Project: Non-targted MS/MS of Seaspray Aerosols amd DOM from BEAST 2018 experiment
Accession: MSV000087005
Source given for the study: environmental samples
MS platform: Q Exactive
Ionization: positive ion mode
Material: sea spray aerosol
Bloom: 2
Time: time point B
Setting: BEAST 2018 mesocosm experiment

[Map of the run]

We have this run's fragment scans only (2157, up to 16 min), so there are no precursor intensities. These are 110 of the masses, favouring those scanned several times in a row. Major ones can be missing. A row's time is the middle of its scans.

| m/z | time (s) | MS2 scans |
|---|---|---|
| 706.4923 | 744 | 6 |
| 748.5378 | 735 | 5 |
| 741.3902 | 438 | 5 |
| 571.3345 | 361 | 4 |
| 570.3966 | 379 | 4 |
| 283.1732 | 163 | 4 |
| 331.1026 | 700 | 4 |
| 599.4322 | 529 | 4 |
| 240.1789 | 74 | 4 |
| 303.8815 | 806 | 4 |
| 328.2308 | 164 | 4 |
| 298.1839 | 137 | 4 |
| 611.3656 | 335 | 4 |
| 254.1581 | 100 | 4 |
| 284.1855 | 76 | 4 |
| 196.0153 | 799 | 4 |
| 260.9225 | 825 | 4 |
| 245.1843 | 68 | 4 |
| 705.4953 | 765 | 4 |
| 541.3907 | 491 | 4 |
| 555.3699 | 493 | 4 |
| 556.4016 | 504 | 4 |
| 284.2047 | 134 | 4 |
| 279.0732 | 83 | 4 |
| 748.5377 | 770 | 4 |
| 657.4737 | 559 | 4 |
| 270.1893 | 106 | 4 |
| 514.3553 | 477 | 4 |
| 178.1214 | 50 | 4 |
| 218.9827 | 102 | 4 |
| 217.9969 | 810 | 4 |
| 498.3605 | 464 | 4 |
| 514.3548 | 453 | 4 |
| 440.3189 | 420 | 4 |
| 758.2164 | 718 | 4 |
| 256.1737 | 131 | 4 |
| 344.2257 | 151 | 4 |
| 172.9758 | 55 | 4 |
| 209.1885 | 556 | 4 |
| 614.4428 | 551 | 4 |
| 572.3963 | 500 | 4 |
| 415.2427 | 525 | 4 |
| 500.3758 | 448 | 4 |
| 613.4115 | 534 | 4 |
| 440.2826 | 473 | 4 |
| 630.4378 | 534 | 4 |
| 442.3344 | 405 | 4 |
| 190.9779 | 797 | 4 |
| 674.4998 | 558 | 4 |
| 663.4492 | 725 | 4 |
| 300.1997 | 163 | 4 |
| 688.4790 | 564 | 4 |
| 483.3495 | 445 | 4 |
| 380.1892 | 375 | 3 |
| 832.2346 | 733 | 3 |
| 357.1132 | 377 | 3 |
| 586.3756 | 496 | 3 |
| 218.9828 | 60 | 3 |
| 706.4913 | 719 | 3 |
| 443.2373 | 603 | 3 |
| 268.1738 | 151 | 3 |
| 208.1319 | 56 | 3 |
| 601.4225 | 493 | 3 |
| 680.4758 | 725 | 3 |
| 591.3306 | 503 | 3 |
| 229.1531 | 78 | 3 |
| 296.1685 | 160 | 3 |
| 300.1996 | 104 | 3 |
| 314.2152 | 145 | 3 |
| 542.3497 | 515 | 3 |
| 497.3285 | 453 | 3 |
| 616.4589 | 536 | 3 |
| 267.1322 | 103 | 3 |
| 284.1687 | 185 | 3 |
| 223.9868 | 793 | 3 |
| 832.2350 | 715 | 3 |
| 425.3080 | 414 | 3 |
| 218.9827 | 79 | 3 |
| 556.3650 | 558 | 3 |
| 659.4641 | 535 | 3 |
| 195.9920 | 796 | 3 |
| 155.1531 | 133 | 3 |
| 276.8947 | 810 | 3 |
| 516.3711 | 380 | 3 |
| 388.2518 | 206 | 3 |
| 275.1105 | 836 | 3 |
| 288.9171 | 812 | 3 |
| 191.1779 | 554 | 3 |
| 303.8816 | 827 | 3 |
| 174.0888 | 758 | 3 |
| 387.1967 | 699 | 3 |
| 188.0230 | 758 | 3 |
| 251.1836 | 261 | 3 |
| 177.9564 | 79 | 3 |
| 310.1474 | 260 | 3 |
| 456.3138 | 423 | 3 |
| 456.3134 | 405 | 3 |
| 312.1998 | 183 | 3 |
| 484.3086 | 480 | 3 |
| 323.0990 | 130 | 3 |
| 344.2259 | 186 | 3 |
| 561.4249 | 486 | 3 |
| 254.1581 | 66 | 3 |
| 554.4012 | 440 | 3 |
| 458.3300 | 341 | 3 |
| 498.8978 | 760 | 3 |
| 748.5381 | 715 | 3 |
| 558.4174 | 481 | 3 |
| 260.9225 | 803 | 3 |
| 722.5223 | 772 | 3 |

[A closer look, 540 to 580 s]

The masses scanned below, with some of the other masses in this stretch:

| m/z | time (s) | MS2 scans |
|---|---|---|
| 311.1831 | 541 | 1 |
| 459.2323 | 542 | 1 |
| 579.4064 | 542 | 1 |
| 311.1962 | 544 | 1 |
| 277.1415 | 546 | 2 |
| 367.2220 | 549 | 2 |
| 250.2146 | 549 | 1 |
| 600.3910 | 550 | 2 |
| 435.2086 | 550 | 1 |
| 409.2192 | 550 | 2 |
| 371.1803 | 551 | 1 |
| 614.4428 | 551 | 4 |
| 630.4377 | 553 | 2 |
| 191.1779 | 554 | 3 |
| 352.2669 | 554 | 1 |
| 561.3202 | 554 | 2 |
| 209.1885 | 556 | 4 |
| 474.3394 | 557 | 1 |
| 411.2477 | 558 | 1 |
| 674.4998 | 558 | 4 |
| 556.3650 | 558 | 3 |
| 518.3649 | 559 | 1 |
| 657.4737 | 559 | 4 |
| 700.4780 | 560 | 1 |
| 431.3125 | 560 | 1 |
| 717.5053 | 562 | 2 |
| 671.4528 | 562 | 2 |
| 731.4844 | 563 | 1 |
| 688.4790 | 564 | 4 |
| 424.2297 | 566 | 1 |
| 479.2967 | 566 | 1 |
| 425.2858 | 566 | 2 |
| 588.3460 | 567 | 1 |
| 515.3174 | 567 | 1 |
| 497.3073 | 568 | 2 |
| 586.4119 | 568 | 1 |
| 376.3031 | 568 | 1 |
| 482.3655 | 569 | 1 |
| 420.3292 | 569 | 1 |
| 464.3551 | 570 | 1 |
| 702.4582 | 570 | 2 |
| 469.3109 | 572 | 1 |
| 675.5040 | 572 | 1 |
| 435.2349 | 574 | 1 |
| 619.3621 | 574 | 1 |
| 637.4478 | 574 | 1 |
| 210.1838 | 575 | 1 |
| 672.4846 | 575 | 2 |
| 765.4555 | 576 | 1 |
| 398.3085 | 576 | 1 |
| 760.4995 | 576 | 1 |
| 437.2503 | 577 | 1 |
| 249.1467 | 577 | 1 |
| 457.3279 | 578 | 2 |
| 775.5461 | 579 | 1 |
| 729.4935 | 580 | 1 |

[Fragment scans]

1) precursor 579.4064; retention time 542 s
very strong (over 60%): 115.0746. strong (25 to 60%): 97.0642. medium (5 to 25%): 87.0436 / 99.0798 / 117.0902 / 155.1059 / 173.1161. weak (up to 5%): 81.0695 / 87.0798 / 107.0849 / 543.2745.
Tentative formulas, best first: C30H59O10+ 0.70. The first would be C30H58O10 as [M+H]+. Under C30H59O10+: assigned ions: 173.1161 C9H17O3+, 155.1059 C9H15O2+, 117.0902 C6H13O2+, 115.0746 C6H11O2+, 107.0849 C8H11+, 99.0798 C6H11O+, 97.0642 C6H9O+, 87.0798 C5H11O+, 87.0436 C4H7O2+, 81.0695 C6H9+. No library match.

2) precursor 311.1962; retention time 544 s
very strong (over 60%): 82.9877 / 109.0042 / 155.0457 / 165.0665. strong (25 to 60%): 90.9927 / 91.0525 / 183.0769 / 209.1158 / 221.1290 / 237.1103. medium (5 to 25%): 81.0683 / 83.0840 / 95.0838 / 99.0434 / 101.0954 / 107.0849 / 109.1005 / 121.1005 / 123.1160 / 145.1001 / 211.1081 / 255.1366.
By mass alone: 145.1001 C11H13+, 123.1160 C9H15+, 121.1005 C9H13+, 109.1005 C8H13+, 107.0849 C8H11+, 101.0954 C6H13O+, 99.0434 C5H7O2+. No confident formula. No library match.

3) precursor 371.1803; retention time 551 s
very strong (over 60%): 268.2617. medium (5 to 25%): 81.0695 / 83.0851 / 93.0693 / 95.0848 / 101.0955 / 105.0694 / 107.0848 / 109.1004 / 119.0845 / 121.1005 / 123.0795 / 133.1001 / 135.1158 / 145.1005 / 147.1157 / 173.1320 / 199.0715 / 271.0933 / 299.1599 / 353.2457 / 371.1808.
Ion C20H28NaO5+, likely [M+Na]+ of C20H28O5; structure open. Estimated probability 0.84.
Assigned peaks:
371.1808 C20H28NaO5+ (precursor)
299.1599 C17H24NaO3+ loss of C3H4O2
199.0715 C11H12NaO2+
173.1320 C13H17+
147.1157 C11H15+
145.1005 C11H13+
135.1158 C10H15+
133.1001 C10H13+
123.0795 C8H11O+
121.1005 C9H13+
119.0845 C9H11+
109.1004 C8H13+
107.0848 C8H11+
105.0694 C8H9+
101.0955 C6H13O+
95.0848 C7H11+
93.0693 C7H9+
83.0851 C6H11+
81.0695 C6H9+

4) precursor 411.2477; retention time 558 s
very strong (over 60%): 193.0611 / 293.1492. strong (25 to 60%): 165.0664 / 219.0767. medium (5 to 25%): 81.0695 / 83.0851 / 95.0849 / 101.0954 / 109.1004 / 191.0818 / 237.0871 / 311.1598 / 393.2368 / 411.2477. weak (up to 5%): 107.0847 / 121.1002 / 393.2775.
Tentative formulas, best first: C19H40O7P+ 0.79; C24H36NaO4+ 0.19. The first would be C19H39O7P as [M+H]+. Under C19H40O7P+: fragments: 393.2368 C19H38O6P+, 311.1598 C13H28O6P+, 293.1492 C13H26O5P+, 237.0871 C9H18O5P+, 219.0767 C9H16O4P+, 193.0611 C7H14O4P+, 191.0818 C8H16O3P+, 165.0664 C6H14O3P+, 121.1002 C9H13+, 109.1004 C8H13+, 107.0847 C8H11+, 101.0954 C6H13O+, 95.0849 C7H11+, 83.0851 C6H11+, 81.0695 C6H9+. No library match.

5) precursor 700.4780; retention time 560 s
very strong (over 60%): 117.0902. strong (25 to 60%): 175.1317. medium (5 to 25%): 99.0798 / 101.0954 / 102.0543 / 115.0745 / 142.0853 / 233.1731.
Tentative formulas, best first: C38H72NO6P2+ 0.60. Under C38H72NO6P2+: fragment formulas: 175.1317 C9H19O3+, 142.0853 C7H12NO2+, 117.0902 C6H13O2+, 115.0745 C6H11O2+, 102.0543 C4H8NO2+, 101.0954 C6H13O+, 99.0798 C6H11O+. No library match.

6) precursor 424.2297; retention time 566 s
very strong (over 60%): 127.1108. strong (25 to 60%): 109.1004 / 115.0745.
Tentative composition C22H34NO7+. Estimated probability 0.68.
Assigned peaks:
127.1108 C8H15O+
115.0745 C6H11O2+
109.1004 C8H13+

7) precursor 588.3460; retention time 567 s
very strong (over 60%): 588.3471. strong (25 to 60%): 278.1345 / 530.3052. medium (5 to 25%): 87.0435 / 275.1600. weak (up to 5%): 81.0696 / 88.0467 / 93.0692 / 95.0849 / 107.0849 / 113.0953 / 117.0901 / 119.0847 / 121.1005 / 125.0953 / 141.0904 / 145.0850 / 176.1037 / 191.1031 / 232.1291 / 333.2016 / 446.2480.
Ion C31H51NNaO8+, likely [M+Na]+ of C31H51NO8; structure open. This scan alone may not settle the call. Estimated probability 0.78.
Candidates for C31H51NO8 [M+Na]+, with the chance of each:
CCNC(=O)OC1C=CC(C)C(C(C)=CC=CC(C)CC2OC2C(C)C(O)CC)OC(=O)CC(O)CCC1(C)O (0.05)
CCC(O)C(C)C1OC1CC(C)C=CC=C(C)C1OC(=O)CC(O)CCC(C)(O)C(OC(=O)N(C)C)C=CC1C (0.05)
CCC(O)C(C)C1OC1CC(C)(O)C=CC=C(C)C1C(C)C=CC(OC(C)=O)C(C)(O)CCC(O)CC(=O)N1C (0.03)
not listed (0.87)
Assigned peaks:
588.3471 C31H51NNaO8+ (precursor)
530.3052 C28H45NNaO7+ loss of C3H6O
446.2480 C23H37NNaO6+
333.2016 C18H30NaO4+
278.1345 C13H21NNaO4+
275.1600 C15H24NaO3+
232.1291 C12H19NNaO2+
191.1031 C10H16NaO2+
176.1037 C9H15NNaO+
145.0850 C7H13O3+
141.0904 C8H13O2+
125.0953 C8H13O+
121.1005 C9H13+
119.0847 C9H11+
117.0901 C6H13O2+
113.0953 C7H13O+
107.0849 C8H11+
95.0849 C7H11+
93.0692 C7H9+
87.0435 C4H7O2+
81.0696 C6H9+

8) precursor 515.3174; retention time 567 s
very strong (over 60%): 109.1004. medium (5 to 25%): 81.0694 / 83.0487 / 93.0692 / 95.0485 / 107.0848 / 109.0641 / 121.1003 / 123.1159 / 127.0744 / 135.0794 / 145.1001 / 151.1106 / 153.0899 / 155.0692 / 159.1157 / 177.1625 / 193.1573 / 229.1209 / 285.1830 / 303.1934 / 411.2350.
Tentative formulas, best first: C27H47O9+ 0.76. The first would be C27H46O9 as [M+H]+. Under C27H47O9+: peaks explained: 411.2350 C22H35O7+, 229.1209 C15H17O2+, 193.1573 C13H21O+, 177.1625 C13H21+, 159.1157 C12H15+, 155.0692 C8H11O3+, 153.0899 C9H13O2+, 151.1106 C10H15O+, 145.1001 C11H13+, 135.0794 C9H11O+, 127.0744 C7H11O2+, 123.1159 C9H15+, 121.1003 C9H13+, 109.1004 C8H13+, 109.0641 C7H9O+, 107.0848 C8H11+, 95.0485 C6H7O+, 93.0692 C7H9+, 83.0487 C5H7O+, 81.0694 C6H9+. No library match.

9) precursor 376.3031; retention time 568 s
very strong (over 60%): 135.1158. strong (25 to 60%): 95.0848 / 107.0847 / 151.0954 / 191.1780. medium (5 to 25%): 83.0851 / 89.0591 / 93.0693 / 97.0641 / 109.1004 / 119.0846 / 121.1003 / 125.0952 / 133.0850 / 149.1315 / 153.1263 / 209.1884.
Ion C20H42NO5+, likely [M+NH4]+ of C20H38O5; structure open. Estimated probability 0.89.
Assigned peaks:
191.1780 C14H23+
153.1263 C10H17O+
151.0954 C6H15O4+
149.1315 C11H17+
135.1158 C10H15+
125.0952 C8H13O+
121.1003 C9H13+
119.0846 C9H11+
109.1004 C8H13+
107.0847 C8H11+
97.0641 C6H9O+
95.0848 C7H11+
93.0693 C7H9+
83.0851 C6H11+

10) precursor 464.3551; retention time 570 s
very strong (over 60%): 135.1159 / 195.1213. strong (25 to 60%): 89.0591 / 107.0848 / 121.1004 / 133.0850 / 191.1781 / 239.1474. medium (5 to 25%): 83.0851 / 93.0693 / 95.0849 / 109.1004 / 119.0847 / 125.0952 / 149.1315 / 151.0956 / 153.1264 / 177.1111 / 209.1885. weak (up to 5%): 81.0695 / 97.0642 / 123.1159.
Ion C24H50NO7+, likely [M+NH4]+ of C24H46O7; structure open. Estimated probability 0.86.
Assigned peaks:
239.1474 C10H23O6+
209.1885 C14H25O+
195.1213 C8H19O5+
191.1781 C14H23+
153.1264 C10H17O+
151.0956 C6H15O4+
149.1315 C11H17+
135.1159 C10H15+
125.0952 C8H13O+
123.1159 C9H15+
121.1004 C9H13+
119.0847 C9H11+
109.1004 C8H13+
107.0848 C8H11+
97.0642 C6H9O+
95.0849 C7H11+
93.0693 C7H9+
83.0851 C6H11+
81.0695 C6H9+

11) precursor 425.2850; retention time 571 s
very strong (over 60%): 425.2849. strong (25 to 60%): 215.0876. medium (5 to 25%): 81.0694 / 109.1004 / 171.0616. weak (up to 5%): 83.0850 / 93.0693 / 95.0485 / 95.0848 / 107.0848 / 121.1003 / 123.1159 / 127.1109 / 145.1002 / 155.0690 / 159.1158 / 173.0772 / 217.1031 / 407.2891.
Tentative composition C24H41O6+. This scan alone may not settle the call.

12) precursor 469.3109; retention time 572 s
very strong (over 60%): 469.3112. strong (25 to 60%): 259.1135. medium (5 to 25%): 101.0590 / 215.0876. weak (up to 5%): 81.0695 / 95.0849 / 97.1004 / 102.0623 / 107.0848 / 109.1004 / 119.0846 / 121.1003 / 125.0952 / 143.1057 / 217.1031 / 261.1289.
Appears at about the same time as scan 10, and the two masses fit one molecule, C24H46O7, as [M+NH4]+ there and [M+Na]+ here. So this ion is probably C24H46NaO7+.
Assigned peaks:
469.3112 C24H46NaO7+ (precursor)
261.1289 C10H22NaO6+
259.1135 C10H20NaO6+
217.1031 C8H18NaO5+
215.0876 C8H16NaO5+
143.1057 C8H15O2+
125.0952 C8H13O+
121.1003 C9H13+
119.0846 C9H11+
109.1004 C8H13+
107.0848 C8H11+
101.0590 C5H9O2+
97.1004 C7H13+
95.0849 C7H11+
81.0695 C6H9+

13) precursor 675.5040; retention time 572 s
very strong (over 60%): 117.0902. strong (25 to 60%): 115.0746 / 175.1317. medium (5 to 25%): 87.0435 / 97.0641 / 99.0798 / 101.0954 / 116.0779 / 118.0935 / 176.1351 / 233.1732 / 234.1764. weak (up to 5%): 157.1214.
By mass alone: 117.0902 C6H13O2+, 115.0746 C6H11O2+, 101.0954 C6H13O+, 99.0798 C6H11O+, 97.0641 C6H9O+, 87.0435 C4H7O2+. Tentative formulas, best first: C43H67N2O4+ 0.42. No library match.

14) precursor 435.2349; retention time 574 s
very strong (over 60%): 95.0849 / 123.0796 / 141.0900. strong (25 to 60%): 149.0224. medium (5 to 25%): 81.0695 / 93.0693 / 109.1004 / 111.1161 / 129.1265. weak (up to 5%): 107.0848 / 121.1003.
Ion C24H35O7+, likely [M+H]+ of C24H34O7; structure open. Estimated probability 0.82.
Assigned peaks:
149.0224 C8H5O3+
141.0900 C8H13O2+
129.1265 C8H17O+
123.0796 C8H11O+
121.1003 C9H13+
111.1161 C8H15+
109.1004 C8H13+
107.0848 C8H11+
95.0849 C7H11+
93.0693 C7H9+
81.0695 C6H9+

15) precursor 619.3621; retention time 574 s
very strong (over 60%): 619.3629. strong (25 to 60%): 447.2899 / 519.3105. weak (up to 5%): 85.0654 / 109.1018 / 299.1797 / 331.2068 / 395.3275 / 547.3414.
No confident formula. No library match.

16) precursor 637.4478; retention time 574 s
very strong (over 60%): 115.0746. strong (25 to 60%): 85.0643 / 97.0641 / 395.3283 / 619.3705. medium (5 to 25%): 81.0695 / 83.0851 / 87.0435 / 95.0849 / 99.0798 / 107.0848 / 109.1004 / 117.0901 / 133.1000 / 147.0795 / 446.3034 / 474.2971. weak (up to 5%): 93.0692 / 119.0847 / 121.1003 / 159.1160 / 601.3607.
By mass alone: 133.1000 C10H13+, 117.0901 C6H13O2+, 115.0746 C6H11O2+, 109.1004 C8H13+, 107.0848 C8H11+, 99.0798 C6H11O+, 97.0641 C6H9O+, 95.0849 C7H11+, 87.0435 C4H7O2+, 85.0643 C5H9O+, 83.0851 C6H11+, 81.0695 C6H9+. No confident formula. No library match.

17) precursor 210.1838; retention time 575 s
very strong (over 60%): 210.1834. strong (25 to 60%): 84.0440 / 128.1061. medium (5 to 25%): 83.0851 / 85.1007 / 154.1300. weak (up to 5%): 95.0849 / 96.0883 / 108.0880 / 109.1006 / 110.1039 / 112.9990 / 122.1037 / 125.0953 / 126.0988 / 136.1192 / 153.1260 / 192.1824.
The ion is C13H24NO+. Estimated probability 0.99.
Assigned peaks:
210.1834 C13H24NO+ (precursor)
153.1260 C10H17O+ loss of C3H7N
128.1061 C7H14NO+ loss of C6H10
125.0953 C8H13O+ loss of C5H11N
109.1006 C8H13+
95.0849 C7H11+
85.1007 C6H13+
84.0440 C4H6NO+
83.0851 C6H11+

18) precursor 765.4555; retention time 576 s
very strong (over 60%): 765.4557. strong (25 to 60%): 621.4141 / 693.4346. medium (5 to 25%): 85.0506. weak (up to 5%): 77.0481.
Ion C36H70NaO15+, likely [M+Na]+ of C36H70O15; structure open. Another ion of the same compound would help confirm this. Estimated probability 0.76.
Assigned peaks:
765.4557 C36H70NaO15+ (precursor)
693.4346 C33H66NaO13+ loss of C3H4O2
621.4141 C30H62NaO11+

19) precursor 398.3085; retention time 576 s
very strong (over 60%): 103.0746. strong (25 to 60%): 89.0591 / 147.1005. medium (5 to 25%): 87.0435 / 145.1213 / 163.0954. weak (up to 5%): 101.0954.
Ion C19H44NO7+, likely [M+NH4]+ of C19H40O7; structure open. Estimated probability 0.77. Likely class: Organooxygen compounds.
Assigned peaks:
163.0954 C7H15O4+
147.1005 C7H15O3+
145.1213 C8H17O2+
103.0746 C5H11O2+
101.0954 C6H13O+
89.0591 C4H9O2+
87.0435 C4H7O2+

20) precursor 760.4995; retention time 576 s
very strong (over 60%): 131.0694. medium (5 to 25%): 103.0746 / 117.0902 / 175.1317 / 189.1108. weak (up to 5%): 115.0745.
Comes out with scan 18, and the two masses fit one molecule, C36H70O15, as [M+Na]+ there and [M+NH4]+ here. So this ion is probably C36H74NO15+.
Assigned peaks:
189.1108 C9H17O4+
175.1317 C9H19O3+
131.0694 C6H11O3+
117.0902 C6H13O2+
115.0745 C6H11O2+
103.0746 C5H11O2+

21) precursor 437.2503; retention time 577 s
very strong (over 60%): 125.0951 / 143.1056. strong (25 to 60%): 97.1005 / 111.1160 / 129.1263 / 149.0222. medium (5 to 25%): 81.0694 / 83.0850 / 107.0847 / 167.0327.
The ion is C24H37O7+. Estimated probability 0.95.
Assigned peaks:
167.0327 C8H7O4+
149.0222 C8H5O3+
143.1056 C8H15O2+
129.1263 C8H17O+
125.0951 C8H13O+
111.1160 C8H15+
107.0847 C8H11+
97.1005 C7H13+
83.0850 C6H11+
81.0694 C6H9+

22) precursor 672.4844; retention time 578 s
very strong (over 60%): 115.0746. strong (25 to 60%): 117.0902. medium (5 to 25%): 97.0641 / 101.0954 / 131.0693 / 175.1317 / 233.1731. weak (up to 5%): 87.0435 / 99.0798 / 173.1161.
Ion C33H70NO12+, likely [M+NH4]+ of C33H66O12; structure open. Estimated probability 0.85.
Candidates for C33H66O12 [M+NH4]+, with the chance of each:
CC(O)COC(C)COC(C)COC(C)COC(C)COC(C)COC(C)COC(C)COC(C)COC(C)COCC1CO1 (in silico) (0.13)
not listed (0.87)
Assigned peaks:
233.1731 C12H25O4+
175.1317 C9H19O3+
173.1161 C9H17O3+
131.0693 C6H11O3+
117.0902 C6H13O2+
115.0746 C6H11O2+
101.0954 C6H13O+
99.0798 C6H11O+
97.0641 C6H9O+
87.0435 C4H7O2+

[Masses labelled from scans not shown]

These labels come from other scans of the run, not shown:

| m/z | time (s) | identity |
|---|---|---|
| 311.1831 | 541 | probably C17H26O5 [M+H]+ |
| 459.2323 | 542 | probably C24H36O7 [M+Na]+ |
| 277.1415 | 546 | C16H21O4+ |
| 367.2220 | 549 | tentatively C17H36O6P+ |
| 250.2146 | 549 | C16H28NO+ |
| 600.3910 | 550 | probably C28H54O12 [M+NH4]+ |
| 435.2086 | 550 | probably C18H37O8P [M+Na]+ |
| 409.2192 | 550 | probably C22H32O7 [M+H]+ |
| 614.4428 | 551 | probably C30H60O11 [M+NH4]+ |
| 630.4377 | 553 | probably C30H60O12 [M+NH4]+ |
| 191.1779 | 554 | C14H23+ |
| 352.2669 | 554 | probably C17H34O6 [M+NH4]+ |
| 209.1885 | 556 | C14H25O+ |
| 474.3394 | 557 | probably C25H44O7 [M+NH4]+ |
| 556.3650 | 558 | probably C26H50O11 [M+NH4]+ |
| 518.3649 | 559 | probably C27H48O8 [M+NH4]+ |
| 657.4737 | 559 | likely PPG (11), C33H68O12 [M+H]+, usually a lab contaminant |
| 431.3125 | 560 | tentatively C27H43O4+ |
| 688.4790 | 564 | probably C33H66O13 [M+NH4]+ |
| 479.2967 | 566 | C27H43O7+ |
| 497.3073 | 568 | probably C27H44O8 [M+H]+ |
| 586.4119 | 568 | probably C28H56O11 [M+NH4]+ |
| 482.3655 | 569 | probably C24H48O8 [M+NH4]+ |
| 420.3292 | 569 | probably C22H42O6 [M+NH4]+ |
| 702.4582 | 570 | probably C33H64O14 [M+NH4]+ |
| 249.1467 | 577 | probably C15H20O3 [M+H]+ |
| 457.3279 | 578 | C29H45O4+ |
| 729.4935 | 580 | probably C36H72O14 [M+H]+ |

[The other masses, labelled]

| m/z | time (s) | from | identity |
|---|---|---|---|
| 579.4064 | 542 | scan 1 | unassigned |
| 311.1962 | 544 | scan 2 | unassigned |
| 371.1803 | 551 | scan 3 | probably C20H28O5 [M+Na]+ |
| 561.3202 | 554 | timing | probably [M+Na]+ of the molecule that gives 556.3650 (C26H50O11) |
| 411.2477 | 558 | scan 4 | unassigned |
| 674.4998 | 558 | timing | probably [M+NH4]+ of the molecule that gives 657.4737 (likely PPG (11)), usually a lab contaminant |
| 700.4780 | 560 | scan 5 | unassigned |
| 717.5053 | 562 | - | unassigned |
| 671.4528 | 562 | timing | probably [M+H]+ of the molecule that gives 688.4790 (C33H66O13) |
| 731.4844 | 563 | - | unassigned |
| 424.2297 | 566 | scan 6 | tentatively C22H34NO7+ |
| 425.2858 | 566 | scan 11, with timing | tentatively C24H41O6+, though it may just be [M+Na]+ of the molecule that gives 420.3292 (C22H42O6) |
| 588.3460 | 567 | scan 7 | probably C31H51NO8 [M+Na]+ |
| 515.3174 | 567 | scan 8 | unassigned |
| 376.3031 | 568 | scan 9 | probably C20H38O5 [M+NH4]+ |
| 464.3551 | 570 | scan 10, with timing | probably [M+NH4]+ of the molecule that gives 469.3109 (C24H46O7) |
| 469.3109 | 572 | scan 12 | probably C24H46O7 [M+Na]+ |
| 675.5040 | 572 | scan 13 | unassigned |
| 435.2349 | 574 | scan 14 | probably C24H34O7 [M+H]+ |
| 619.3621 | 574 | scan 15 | unassigned |
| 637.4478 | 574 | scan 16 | unassigned |
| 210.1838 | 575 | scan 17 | C13H24NO+ |
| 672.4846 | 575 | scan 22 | probably C33H66O12 [M+NH4]+ |
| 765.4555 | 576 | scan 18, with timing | probably [M+Na]+ of the molecule that gives 760.4995 (C36H70O15) |
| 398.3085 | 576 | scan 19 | probably C19H40O7 [M+NH4]+ |
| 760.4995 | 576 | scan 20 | probably C36H70O15 [M+NH4]+ |
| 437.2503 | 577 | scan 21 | C24H37O7+ |
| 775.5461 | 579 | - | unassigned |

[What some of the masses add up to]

- At 558 s, 2 masses probably come from one molecule, C26H50O11: 556.3650 [M+NH4]+ and 561.3202 [M+Na]+.
- At 559 s, 2 masses probably come from one molecule, likely PPG (11) (C33H68O12), usually a lab contaminant: 657.4737 [M+H]+ and 674.4998 [M+NH4]+.
- At 564 s, 2 masses probably come from one molecule, C33H66O13: 688.4790 [M+NH4]+ and 671.4528 [M+H]+.
- At 572 s, 2 masses probably come from one molecule, C24H46O7: 469.3109 [M+Na]+ and 464.3551 [M+NH4]+.
- At 576 s, 2 masses probably come from one molecule, C36H70O15: 760.4995 [M+NH4]+ and 765.4555 [M+Na]+.